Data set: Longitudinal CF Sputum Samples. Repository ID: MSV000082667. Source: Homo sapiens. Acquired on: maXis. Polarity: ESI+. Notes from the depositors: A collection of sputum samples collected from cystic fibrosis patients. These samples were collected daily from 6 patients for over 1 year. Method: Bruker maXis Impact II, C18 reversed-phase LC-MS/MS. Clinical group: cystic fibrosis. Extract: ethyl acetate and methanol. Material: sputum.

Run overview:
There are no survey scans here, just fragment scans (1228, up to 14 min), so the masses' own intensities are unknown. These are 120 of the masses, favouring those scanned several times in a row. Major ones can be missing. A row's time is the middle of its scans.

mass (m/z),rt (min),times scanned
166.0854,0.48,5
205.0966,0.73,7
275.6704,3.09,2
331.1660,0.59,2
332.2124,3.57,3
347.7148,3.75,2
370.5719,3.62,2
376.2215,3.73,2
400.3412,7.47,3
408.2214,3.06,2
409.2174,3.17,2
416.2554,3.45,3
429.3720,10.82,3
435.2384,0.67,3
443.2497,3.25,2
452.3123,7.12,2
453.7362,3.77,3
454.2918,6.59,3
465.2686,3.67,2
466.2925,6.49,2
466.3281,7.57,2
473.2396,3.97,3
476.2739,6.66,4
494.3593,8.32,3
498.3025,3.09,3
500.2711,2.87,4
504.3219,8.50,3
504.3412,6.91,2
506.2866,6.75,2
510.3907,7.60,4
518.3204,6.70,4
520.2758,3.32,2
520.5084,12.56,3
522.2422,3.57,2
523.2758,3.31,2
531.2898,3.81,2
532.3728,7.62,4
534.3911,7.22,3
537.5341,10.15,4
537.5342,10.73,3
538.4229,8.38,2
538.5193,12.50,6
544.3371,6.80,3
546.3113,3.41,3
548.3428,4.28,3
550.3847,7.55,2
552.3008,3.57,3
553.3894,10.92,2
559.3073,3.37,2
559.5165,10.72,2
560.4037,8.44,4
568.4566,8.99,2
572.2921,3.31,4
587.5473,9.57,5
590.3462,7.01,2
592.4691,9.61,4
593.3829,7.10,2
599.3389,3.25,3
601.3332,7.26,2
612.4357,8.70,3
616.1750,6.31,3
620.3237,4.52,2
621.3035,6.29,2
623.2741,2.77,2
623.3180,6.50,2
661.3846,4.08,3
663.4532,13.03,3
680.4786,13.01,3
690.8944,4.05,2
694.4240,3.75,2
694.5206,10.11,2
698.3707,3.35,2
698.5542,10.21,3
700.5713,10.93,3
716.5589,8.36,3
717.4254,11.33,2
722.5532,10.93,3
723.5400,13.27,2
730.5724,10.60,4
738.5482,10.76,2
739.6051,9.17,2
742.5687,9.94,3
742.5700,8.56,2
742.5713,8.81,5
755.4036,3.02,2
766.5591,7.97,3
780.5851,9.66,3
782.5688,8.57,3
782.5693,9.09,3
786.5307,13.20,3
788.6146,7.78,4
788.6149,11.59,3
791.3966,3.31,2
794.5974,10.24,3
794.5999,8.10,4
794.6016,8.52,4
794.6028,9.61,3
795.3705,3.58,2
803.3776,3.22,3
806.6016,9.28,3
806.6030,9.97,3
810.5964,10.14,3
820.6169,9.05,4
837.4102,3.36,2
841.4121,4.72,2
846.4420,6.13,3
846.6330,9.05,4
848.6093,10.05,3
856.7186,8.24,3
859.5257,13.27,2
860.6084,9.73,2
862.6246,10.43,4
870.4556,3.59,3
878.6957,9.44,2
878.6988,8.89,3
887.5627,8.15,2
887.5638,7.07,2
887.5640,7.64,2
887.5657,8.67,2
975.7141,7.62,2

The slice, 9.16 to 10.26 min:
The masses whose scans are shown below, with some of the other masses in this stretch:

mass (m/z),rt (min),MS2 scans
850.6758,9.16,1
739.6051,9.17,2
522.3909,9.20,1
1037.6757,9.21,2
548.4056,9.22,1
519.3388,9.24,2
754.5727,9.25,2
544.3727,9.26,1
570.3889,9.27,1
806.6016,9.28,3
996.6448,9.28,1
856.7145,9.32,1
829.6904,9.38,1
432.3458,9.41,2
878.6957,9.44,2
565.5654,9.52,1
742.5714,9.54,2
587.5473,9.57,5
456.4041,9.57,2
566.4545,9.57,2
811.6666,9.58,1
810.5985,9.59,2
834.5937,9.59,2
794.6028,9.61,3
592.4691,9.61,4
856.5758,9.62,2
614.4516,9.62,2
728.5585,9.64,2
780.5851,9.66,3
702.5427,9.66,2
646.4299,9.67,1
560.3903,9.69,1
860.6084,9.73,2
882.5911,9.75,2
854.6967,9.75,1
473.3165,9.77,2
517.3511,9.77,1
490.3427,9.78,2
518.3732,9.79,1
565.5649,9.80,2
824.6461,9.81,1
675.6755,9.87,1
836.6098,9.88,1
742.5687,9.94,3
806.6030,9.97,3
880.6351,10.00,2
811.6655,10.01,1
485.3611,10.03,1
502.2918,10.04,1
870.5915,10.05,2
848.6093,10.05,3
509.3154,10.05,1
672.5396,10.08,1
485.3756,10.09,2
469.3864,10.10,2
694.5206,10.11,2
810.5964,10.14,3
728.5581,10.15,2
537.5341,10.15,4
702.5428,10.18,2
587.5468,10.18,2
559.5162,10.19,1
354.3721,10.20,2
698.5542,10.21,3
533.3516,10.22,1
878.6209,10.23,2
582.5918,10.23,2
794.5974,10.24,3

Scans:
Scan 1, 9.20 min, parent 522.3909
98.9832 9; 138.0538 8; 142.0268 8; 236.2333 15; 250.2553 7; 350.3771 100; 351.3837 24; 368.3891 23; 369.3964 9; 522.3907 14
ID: Ion C27H57NO6P+, likely [M+H]+ of C27H56NO6P; structure open. (p = 0.94). Likely class: Glycerophospholipids.
Peak formulas, by exact mass:
- 522.3907 C27H57NO6P+ (precursor)
- 350.3771 C24H48N+
- 138.0538 C7H8NO2+
- 98.9832 H4O4P+

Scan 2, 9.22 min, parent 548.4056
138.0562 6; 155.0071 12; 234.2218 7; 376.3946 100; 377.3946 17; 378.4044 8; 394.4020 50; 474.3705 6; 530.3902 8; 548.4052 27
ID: Tentative composition C29H59NO6P+. This scan alone may not settle the call.

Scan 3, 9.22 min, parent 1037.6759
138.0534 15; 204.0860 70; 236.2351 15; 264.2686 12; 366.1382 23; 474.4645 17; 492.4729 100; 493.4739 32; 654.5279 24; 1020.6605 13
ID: Ion C52H97N2O18+, likely [M+H]+ of C52H96N2O18; structure open. This scan alone may not settle the call. (p = 0.75).
Possible structures for C52H96N2O18 [M+H]+ (probability):
- 0.05 GA2 d18:1/14:0, CCCCCCCCCCCCCC=CC(O)C(COC1OC(CO)C(OC2OC(CO)C(OC3OC(CO)C(O)C(O)C3NC(C)=O)C(O)C2O)C(O)C1O)NC(=O)CCCCCCCCCCCCC
- 0.05 GA2 d20:1/12:0, CCCCCCCCCCCCCCCC=CC(O)C(COC1OC(CO)C(OC2OC(CO)C(OC3OC(CO)C(O)C(O)C3NC(C)=O)C(O)C2O)C(O)C1O)NC(=O)CCCCCCCCCCC
- 0.04 GA2 d18:0/14:1, CCCCC=CCCCCCCCC(=O)NC(COC1OC(CO)C(OC2OC(CO)C(OC3OC(CO)C(O)C(O)C3NC(C)=O)C(O)C2O)C(O)C1O)C(O)CCCCCCCCCCCCCCC
- 0.86 other
Peak formulas, by exact mass:
- 1020.6605 C52H96N2O17+•
- 654.5279 C38H72NO7+
- 492.4729 C32H62NO2+
- 474.4645 C32H60NO+
- 366.1382 C14H24NO10+
- 264.2686 C18H34N+
- 236.2351 C16H30N+
- 204.0860 C8H14NO5+
- 138.0534 C7H8NO2+

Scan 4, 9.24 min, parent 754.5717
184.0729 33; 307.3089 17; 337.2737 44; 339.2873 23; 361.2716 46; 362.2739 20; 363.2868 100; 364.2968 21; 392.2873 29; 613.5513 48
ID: Ion formula C43H81NO7P+; adduct and structure open. (p = 0.98). Likely class: Glycerophospholipids.
Peak formulas, by exact mass:
- 613.5513 C41H73O3+
- 392.2873 C24H40O4+•
- 363.2868 C23H39O3+
- 361.2716 C23H37O3+
- 339.2873 C21H39O3+
- 184.0729 C5H15NO4P+

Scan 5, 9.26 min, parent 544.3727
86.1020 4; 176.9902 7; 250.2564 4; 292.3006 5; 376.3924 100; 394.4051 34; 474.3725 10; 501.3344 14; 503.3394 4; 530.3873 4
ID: Elutes with scan 1, and together they fit one molecule, C27H56NO6P, as [M+H]+ there and [M+Na]+ here. That would make the ion C27H56NNaO6P+.
Peak formulas, by exact mass:
- 376.3924 C26H50N+
- 176.9902 C3H7NaO5P+

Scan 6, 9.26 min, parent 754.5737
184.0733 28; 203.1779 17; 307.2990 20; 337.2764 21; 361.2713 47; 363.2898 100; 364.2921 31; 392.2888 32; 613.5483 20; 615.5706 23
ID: Ion formula C43H81NO7P+; adduct and structure open. (p = 0.99). Likely class: Glycerophospholipids.
Peak formulas, by exact mass:
- 615.5706 C41H75O3+
- 613.5483 C41H73O3+
- 392.2888 C20H43NO4P+
- 361.2713 C23H37O3+
- 337.2764 C24H35N+•
- 307.2990 C21H39O+
- 203.1779 C15H23+
- 184.0733 C5H15NO4P+

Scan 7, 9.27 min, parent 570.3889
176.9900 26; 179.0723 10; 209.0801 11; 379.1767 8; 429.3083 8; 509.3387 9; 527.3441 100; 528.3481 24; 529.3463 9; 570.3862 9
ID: Tentatively the lipid LPE O-24:2 (C29H58NO6P, [M+Na]+). This scan alone may not settle the call. (p = 0.64).
Peak formulas, by exact mass:
- 570.3862 C29H58NNaO6P+ (precursor)
- 527.3441 C27H53NaO6P+ loss of C2H5N

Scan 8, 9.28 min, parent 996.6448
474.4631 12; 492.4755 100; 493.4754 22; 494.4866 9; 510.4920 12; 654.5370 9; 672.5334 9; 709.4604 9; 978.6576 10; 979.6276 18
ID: Ion C50H94NO18+, likely [M+H]+ of C50H93NO18; structure open. (p = 0.75).
Peak formulas, by exact mass:
- 672.5334 C38H74NO8+
- 493.4754 C36H61+
- 492.4755 C32H62NO2+
- 474.4631 C32H60NO+

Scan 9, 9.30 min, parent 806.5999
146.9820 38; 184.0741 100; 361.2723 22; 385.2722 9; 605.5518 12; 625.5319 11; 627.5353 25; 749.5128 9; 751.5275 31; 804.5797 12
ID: Tentative composition C47H85NO7P+. This scan alone may not settle the call. (p = 0.66).
Peak formulas, by exact mass:
- 605.5518 C42H71NO+•
- 385.2722 C25H37O3+
- 361.2723 C23H37O3+

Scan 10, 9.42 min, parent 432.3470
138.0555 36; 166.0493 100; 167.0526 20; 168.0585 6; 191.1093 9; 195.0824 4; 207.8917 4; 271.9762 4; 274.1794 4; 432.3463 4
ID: Tentative composition C27H46NO3+. This scan alone may not settle the call. (p = 0.76).
Peak formulas, by exact mass:
- 432.3463 C27H46NO3+ (precursor)
- 166.0493 C8H8NO3+

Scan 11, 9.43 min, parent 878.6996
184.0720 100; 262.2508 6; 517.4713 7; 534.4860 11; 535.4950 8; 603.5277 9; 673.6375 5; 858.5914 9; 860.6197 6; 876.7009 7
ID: [M+H]+ of PC O-44:5, C52H96NO7P (rule-based lipid annotation). Sum composition; the individual chains are not resolved.
Peak formulas, by exact mass:
- 603.5277 C39H71O4+
- 534.4860 C34H64NO3+
- 517.4713 C31H66O3P+
- 262.2508 C18H32N+
- 184.0720 C5H15NO4P+

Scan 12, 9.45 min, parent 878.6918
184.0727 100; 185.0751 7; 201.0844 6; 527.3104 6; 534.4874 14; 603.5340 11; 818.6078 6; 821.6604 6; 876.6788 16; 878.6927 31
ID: Tentative composition C52H97NO7P+. This scan alone may not settle the call. (p = 0.71).
Peak formulas, by exact mass:
- 878.6927 C52H97NO7P+ (precursor)
- 603.5340 C39H71O4+
- 534.4874 C34H64NO3+
- 527.3104 C28H48O7P+
- 184.0727 C5H15NO4P+

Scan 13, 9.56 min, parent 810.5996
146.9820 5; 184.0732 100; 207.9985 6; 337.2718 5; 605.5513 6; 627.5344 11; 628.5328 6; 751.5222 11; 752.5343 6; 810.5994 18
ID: Ion formula C44H86NNaO8P+; adduct and structure open. (p = 0.95). Likely class: Glycerophospholipids.
Peak formulas, by exact mass:
- 810.5994 C44H86NNaO8P+ (precursor)
- 751.5222 C41H77NaO8P+ loss of C3H9N
- 628.5328 C35H76NNaO4P+
- 627.5344 C41H71O4+
- 337.2718 C21H37O3+

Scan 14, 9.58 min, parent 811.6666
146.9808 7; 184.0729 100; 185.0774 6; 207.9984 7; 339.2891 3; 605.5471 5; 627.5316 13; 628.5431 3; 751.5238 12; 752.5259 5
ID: Ion C47H92N2O6P+, likely [M+H]+ of C47H91N2O6P; structure open. (p = 0.92). Likely class: Sphingolipids.
Peak formulas, by exact mass:
- 207.9984 C5H7NO6P+
- 184.0729 C5H15NO4P+

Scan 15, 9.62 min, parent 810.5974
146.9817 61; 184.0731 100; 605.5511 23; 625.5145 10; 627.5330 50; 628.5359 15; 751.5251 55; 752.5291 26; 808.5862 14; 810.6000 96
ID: C44H86NO8P, [M+Na]+: PC 36:1 or an isomer (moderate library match). Class: phosphatidylcholine.
Peak formulas, by exact mass:
- 810.6000 C44H86NNaO8P+ (precursor)
- 751.5251 C41H77NaO8P+ loss of C3H9N
- 627.5330 C41H71O4+
- 146.9817 C2H5NaO4P+

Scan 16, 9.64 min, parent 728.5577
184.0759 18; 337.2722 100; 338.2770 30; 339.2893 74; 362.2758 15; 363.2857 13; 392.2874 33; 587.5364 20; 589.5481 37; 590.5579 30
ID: Ion formula C41H79NO7P+; adduct and structure open. (p = 0.99). Likely class: Glycerophospholipids.
Peak formulas, by exact mass:
- 589.5481 C39H73O3+
- 587.5364 C39H71O3+
- 392.2874 C20H43NO4P+
- 363.2857 C23H39O3+
- 339.2893 C21H39O3+
- 337.2722 C21H37O3+

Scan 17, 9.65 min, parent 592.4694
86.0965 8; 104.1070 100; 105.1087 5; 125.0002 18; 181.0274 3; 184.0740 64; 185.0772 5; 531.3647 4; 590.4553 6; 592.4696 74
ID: Lipid LPC O-24:1 (C32H66NO6P, [M+H]+); chains and positions are not fixed. (p = 0.91).
Peak formulas, by exact mass:
- 592.4696 C32H67NO6P+ (precursor)
- 104.1070 C5H14NO+
- 86.0965 C5H12N+

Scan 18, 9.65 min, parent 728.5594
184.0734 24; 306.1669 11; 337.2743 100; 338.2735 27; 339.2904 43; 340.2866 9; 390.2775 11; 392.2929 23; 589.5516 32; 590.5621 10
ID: Ion formula C41H79NO7P+; adduct and structure open. (p = 0.97). Likely class: Glycerophospholipids.
Peak formulas, by exact mass:
- 589.5516 C39H73O3+
- 392.2929 C27H38NO+
- 390.2775 C27H36NO+
- 339.2904 C24H37N+•
- 306.1669 C17H24NO4+

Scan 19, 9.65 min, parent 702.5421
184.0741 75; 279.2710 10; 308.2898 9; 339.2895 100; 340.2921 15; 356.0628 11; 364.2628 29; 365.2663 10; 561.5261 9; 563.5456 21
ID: Tentative composition C39H77NO7P+. (p = 0.87).
Peak formulas, by exact mass:
- 364.2628 C25H34NO+

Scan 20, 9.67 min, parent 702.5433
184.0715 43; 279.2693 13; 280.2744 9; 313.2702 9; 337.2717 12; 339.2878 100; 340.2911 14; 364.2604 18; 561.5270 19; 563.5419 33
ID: Ion formula C39H77NO7P+; adduct and structure open. (p = 0.99). Likely class: Glycerophospholipids.
Peak formulas, by exact mass:
- 339.2878 C21H39O3+
- 337.2717 C21H37O3+
- 313.2702 C19H37O3+
- 184.0715 C5H15NO4P+

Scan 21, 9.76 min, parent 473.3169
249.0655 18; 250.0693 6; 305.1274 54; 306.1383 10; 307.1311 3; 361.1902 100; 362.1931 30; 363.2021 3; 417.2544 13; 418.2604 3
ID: Ion C29H46O3P+, likely [M+H]+ of C29H45O3P; structure open. (p = 0.94). Likely class: Benzene and substituted derivatives.
Possible structures for C29H45O3P [M+H]+ (probability):
- 0.25 CC(C)(C)c1ccc(OP(C)(=O)Oc2ccc(C(C)(C)C)cc2C(C)(C)C)c(C(C)(C)C)c1
- 0.14 bis(2,4-ditert-butylphenyl) methyl phosphite, COP(Oc1ccc(C(C)(C)C)cc1C(C)(C)C)Oc1ccc(C(C)(C)C)cc1C(C)(C)C
- 0.11 Cc1cc(C(C)(C)C)c(OP(O)Oc2ccc(C(C)(C)C)cc2C(C)(C)C)c(C(C)(C)C)c1
- 0.50 other
Peak formulas, by exact mass:
- 417.2544 C25H38O3P+ loss of C4H8
- 361.1902 C21H30O3P+
- 305.1274 C17H22O3P+
- 249.0655 C13H14O3P+

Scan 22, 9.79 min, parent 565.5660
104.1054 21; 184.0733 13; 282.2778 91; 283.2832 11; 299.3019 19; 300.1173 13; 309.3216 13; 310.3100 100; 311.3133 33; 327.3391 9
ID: Ion C36H73N2O2+, likely [M+H]+ of C36H72N2O2; structure open. (p = 0.95).
Possible structures for C36H72N2O2 [M+H]+ (probability):
- 0.60 N-[2-(hexadecanoylamino)ethyl]octadecanamide, CCCCCCCCCCCCCCCCCC(=O)NCCNC(=O)CCCCCCCCCCCCCCC
- 0.40 other
Peak formulas, by exact mass:
- 310.3100 C20H40NO+
- 299.3019 C18H39N2O+
- 282.2778 C18H36NO+
- 104.1054 C5H14NO+

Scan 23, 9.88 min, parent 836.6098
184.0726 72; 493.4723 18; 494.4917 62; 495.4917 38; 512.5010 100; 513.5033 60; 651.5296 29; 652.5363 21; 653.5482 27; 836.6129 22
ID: phosphatidylcholine; PC 40:5; C48H86NO8P; [M+H]+.
Peak formulas, by exact mass:
- 836.6129 C48H87NO8P+ (precursor)
- 513.5033 C36H65O+
- 512.5010 C32H66NO3+
- 495.4917 C36H63+
- 494.4917 C32H64NO2+
- 493.4723 C36H61+
- 184.0726 C5H15NO4P+

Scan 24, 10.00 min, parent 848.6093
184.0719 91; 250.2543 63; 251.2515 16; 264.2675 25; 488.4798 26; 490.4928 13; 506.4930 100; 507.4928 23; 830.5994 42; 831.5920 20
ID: Tentative composition C49H87NO8P+.
Peak formulas, by exact mass:
- 830.5994 C49H85NO7P+ loss of H2O
- 507.4928 C37H63+
- 506.4930 C33H64NO2+
- 490.4928 C33H64NO+
- 488.4798 C33H62NO+
- 264.2675 C18H34N+
- 184.0719 C5H15NO4P+

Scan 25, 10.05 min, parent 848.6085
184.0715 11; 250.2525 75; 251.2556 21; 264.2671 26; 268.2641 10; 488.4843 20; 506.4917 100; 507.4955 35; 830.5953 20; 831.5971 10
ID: Ion C45H86NO13+, likely [M+H]+ of C45H85NO13; structure open. (p = 0.99). Likely class: Sphingolipids.
Peak formulas, by exact mass:
- 831.5971 C45H85NO12+•
- 830.5953 C45H84NO12+ loss of H2O
- 506.4917 C33H64NO2+
- 264.2671 C18H34N+
- 250.2525 C17H32N+

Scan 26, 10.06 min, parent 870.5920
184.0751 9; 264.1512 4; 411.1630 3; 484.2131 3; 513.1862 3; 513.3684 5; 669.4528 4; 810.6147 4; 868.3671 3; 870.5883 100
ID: Appears at about the same time as scan 25, and the two masses fit one molecule, C45H85NO13, as [M+H]+ there and [M+Na]+ here. Going by this scan only: Tentative composition C49H86NNaO8P+. This ion alone may not settle the call.

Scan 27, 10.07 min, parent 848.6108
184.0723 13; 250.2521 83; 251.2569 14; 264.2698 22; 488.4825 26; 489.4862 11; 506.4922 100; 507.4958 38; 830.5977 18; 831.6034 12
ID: Ion C45H86NO13+, likely [M+H]+ of C45H85NO13; structure open. (p = 0.98). Likely class: Sphingolipids.
Peak formulas, by exact mass:
- 831.6034 C45H85NO12+•
- 830.5977 C45H84NO12+ loss of H2O
- 506.4922 C33H64NO2+
- 488.4825 C33H62NO+
- 250.2521 C17H32N+

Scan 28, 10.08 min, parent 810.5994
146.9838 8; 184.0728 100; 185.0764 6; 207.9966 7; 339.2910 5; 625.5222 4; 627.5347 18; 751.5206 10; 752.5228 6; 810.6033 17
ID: Ion formula C44H86NNaO8P+; adduct and structure open. (p = 0.95). Likely class: Glycerophospholipids.
Peak formulas, by exact mass:
- 751.5206 C41H77NaO8P+ loss of C3H9N
- 627.5347 C41H71O4+
- 207.9966 C3H8NNaO6P+
- 146.9838 C4H4O4P+

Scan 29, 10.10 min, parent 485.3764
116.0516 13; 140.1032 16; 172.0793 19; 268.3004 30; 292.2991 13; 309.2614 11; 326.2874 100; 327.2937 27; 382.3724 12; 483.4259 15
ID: Formula candidates: C27H53N2O3S+ 0.42.

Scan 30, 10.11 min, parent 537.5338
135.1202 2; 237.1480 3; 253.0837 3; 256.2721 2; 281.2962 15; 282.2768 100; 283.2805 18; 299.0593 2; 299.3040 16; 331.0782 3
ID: [M+H]+ of C34H68N2O2; a weak lead is N-[2-(hexadecanoylamino)ethyl]hexadecanamide, CCCCCCCCCCCCCCCC(=O)NCCNC(=O)CCCCCCCCCCCCCCC or something close to it. (p = 0.59). Likely class: Fatty Acyls. This scan alone may not settle the call.
Peak formulas, by exact mass:
- 299.3040 C18H39N2O+
- 282.2768 C18H36NO+

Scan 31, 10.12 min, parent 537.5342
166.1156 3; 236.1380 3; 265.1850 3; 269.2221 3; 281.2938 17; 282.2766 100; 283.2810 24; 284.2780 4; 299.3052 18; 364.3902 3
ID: [M+H]+ of C34H68N2O2; a weak lead is N-[2-(hexadecanoylamino)ethyl]hexadecanamide, CCCCCCCCCCCCCCCC(=O)NCCNC(=O)CCCCCCCCCCCCCCC or something close to it. (p = 0.67).
Peak formulas, by exact mass:
- 299.3052 C18H39N2O+
- 282.2766 C18H36NO+
- 281.2938 C18H37N2+

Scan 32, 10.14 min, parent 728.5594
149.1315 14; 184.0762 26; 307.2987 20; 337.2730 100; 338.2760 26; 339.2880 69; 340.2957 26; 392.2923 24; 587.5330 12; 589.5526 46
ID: Ion formula C41H79NO7P+; adduct and structure open. (p = 0.99). Likely class: Glycerophospholipids.
Peak formulas, by exact mass:
- 589.5526 C39H73O3+
- 587.5330 C39H71O3+
- 339.2880 C21H39O3+
- 337.2730 C21H37O3+
- 307.2987 C21H39O+
- 149.1315 C11H17+

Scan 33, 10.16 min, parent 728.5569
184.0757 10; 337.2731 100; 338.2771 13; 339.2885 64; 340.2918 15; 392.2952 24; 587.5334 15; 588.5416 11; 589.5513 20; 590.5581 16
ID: Ion formula C41H79NO7P+; adduct and structure open. (p = 0.99). Likely class: Glycerophospholipids.
Peak formulas, by exact mass:
- 589.5513 C39H73O3+
- 588.5416 C35H75NO3P+
- 587.5334 C39H71O3+
- 339.2885 C21H39O3+
- 337.2731 C21H37O3+
- 184.0757 C12H10NO+

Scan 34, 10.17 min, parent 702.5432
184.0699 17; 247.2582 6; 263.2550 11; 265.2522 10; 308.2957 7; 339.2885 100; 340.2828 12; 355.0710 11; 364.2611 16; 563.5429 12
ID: Ion formula C39H77NO7P+; adduct and structure open. (p = 0.99). Likely class: Glycerophospholipids.
Peak formulas, by exact mass:
- 340.2828 C20H38NO3+
- 339.2885 C21H39O3+
- 265.2522 C18H33O+

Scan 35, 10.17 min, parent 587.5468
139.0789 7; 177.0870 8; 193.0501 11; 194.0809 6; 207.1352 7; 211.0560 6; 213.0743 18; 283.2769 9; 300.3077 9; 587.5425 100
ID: Ion formula C36H72N2NaO2+; adduct and structure open. This ion alone may not settle the call.

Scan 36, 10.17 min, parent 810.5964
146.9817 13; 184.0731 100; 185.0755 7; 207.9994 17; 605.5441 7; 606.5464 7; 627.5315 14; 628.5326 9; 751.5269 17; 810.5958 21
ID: Ion formula C44H86NNaO8P+; adduct and structure open. (p = 0.95). Likely class: Glycerophospholipids.
Peak formulas, by exact mass:
- 810.5958 C44H86NNaO8P+ (precursor)
- 628.5326 C35H76NNaO4P+
- 146.9817 C2H5NaO4P+

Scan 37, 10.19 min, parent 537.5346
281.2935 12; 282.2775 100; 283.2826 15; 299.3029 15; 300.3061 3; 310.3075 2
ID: [M+H]+ of C34H68N2O2; a weak lead is N-[2-(hexadecanoylamino)ethyl]hexadecanamide, CCCCCCCCCCCCCCCC(=O)NCCNC(=O)CCCCCCCCCCCCCCC or something close to it. (p = 0.68). Likely class: Fatty Acyls.
Peak formulas, by exact mass:
- 299.3029 C18H39N2O+
- 282.2775 C18H36NO+
- 281.2935 C18H37N2+

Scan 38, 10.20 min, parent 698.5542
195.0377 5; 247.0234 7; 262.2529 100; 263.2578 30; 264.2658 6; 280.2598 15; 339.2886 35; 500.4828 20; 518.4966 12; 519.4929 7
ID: Tentatively the lipid HexCer 34:2;O2 (C40H75NO8, [M+H]+). (p = 0.60).
Peak formulas, by exact mass:
- 519.4929 C38H63+
- 500.4828 C34H62NO+
- 339.2886 C21H39O3+
- 264.2658 C18H34N+
- 262.2529 C18H32N+

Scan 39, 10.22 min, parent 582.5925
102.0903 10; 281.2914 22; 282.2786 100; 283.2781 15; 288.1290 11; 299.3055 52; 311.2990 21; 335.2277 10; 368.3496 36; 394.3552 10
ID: Ion formula C36H76N3O2+; adduct and structure open. This ion alone may not settle the call. (p = 0.94).
Peak formulas, by exact mass:
- 368.3496 C23H46NO2+
- 299.3055 C18H39N2O+
- 282.2786 C18H36NO+
- 102.0903 C5H12NO+

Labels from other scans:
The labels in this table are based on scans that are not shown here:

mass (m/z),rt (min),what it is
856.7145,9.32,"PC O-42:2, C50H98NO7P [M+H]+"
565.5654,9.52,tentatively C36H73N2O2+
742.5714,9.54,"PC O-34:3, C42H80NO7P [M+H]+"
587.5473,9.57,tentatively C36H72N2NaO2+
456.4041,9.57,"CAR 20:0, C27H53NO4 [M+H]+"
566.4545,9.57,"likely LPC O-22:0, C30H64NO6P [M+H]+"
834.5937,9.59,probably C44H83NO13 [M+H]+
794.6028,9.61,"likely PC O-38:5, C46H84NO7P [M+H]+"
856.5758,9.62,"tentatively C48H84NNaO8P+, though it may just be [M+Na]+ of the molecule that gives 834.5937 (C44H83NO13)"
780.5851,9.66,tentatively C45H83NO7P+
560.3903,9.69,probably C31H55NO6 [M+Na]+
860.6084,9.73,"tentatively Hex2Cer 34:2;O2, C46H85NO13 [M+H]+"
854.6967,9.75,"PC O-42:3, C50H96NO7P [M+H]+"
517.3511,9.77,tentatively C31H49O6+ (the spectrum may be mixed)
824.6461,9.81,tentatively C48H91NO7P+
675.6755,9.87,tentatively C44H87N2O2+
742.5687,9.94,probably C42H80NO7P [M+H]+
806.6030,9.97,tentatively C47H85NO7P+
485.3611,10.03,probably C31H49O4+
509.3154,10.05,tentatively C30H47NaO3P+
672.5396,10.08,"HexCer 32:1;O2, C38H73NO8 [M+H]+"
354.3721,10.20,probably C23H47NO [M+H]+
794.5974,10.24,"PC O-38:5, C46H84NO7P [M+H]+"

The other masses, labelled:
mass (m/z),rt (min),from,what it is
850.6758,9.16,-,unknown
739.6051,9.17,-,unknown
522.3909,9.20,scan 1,probably C27H56NO6P [M+H]+
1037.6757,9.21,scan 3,probably C52H96N2O18 [M+H]+
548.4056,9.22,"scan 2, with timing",probably [M+H]+ of the molecule that gives 570.3889 (tentatively LPE O-24:2)
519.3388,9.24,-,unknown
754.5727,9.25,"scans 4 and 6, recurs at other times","C43H81NO7P+ (perhaps background, or a peak's tail)"
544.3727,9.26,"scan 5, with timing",probably [M+Na]+ of the molecule that gives 522.3909 (C27H56NO6P)
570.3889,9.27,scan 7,"tentatively LPE O-24:2, C29H58NO6P [M+Na]+"
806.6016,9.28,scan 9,tentatively C47H85NO7P+
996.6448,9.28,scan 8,probably C50H93NO18 [M+H]+
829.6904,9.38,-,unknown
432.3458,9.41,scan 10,tentatively C27H46NO3+
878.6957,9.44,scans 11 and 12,"PC O-44:5, C52H96NO7P [M+H]+"
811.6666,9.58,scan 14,probably C47H91N2O6P [M+H]+
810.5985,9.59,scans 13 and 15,"tentatively PC 36:1 or an isomer, C44H86NO8P [M+Na]+"
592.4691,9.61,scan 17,"LPC O-24:1, C32H66NO6P [M+H]+"
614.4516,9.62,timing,probably [M+Na]+ of the molecule that gives 592.4691 (LPC O-24:1)
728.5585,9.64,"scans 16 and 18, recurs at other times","C41H79NO7P+ (perhaps background, or a peak's tail)"
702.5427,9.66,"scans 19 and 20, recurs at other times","tentatively C39H77NO7P+ (perhaps background, or a peak's tail)"
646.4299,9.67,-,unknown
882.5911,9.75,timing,probably [M+Na]+ of the molecule that gives 860.6084 (tentatively Hex2Cer 34:2;O2)
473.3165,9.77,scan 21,probably C29H45O3P [M+H]+
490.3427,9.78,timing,probably [M+NH4]+ of the molecule that gives 473.3165 (C29H45O3P)
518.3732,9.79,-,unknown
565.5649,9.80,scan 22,probably C36H72N2O2 [M+H]+
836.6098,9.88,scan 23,"PC 40:5, C48H86NO8P [M+H]+"
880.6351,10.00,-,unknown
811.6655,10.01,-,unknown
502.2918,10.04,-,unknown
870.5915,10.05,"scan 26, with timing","tentatively C49H86NNaO8P+, though it may just be [M+Na]+ of the molecule that gives 848.6093 (C45H85NO13)"
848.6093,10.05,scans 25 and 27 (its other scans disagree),probably C45H85NO13 [M+H]+
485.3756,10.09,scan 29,unknown
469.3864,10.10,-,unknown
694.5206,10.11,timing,probably [M+Na]+ of the molecule that gives 672.5396 (HexCer 32:1;O2)
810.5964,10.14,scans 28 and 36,C44H86NNaO8P+
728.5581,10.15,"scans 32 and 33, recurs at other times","C41H79NO7P+ (perhaps background, or a peak's tail)"
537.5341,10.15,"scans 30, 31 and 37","tentatively N-[2-(hexadecanoylamino)ethyl]hexadecanamide or an isomer, C34H68N2O2 [M+H]+, usually a lab contaminant"
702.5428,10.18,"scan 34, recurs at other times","C39H77NO7P+ (perhaps background, or a peak's tail)"
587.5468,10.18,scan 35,probably C36H72N2NaO2+
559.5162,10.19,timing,"probably [M+Na]+ of the molecule that gives 537.5341 (tentatively N-[2-(hexadecanoylamino)ethyl]hexadecanamide or an isomer), usually a lab contaminant"
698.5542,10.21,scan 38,"tentatively HexCer 34:2;O2, C40H75NO8 [M+H]+"
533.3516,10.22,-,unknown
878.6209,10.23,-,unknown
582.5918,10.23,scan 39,probably C36H76N3O2+

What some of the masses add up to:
- At 9.20 min, 2 masses probably come from one molecule, C27H56NO6P: 522.3909 [M+H]+ and 544.3727 [M+Na]+.
- At 9.27 min, 2 masses probably come from one molecule, tentatively LPE O-24:2 (C29H58NO6P): 570.3889 [M+Na]+ and 548.4056 [M+H]+.
- At 9.61 min, 2 masses probably come from one molecule, LPC O-24:1 (C32H66NO6P): 592.4691 [M+H]+ and 614.4516 [M+Na]+.
- At 9.73 min, 2 masses probably come from one molecule, tentatively Hex2Cer 34:2;O2 (C46H85NO13): 860.6084 [M+H]+ and 882.5911 [M+Na]+.
- At 9.77 min, 2 masses probably come from one molecule, C29H45O3P: 473.3165 [M+H]+ and 490.3427 [M+NH4]+.
- At 10.08 min, 2 masses probably come from one molecule, HexCer 32:1;O2 (C38H73NO8): 672.5396 [M+H]+ and 694.5206 [M+Na]+.
- At 10.15 min, 2 masses probably come from one molecule, tentatively N-[2-(hexadecanoylamino)ethyl]hexadecanamide or an isomer (C34H68N2O2), usually a lab contaminant: 537.5341 [M+H]+ and 559.5162 [M+Na]+.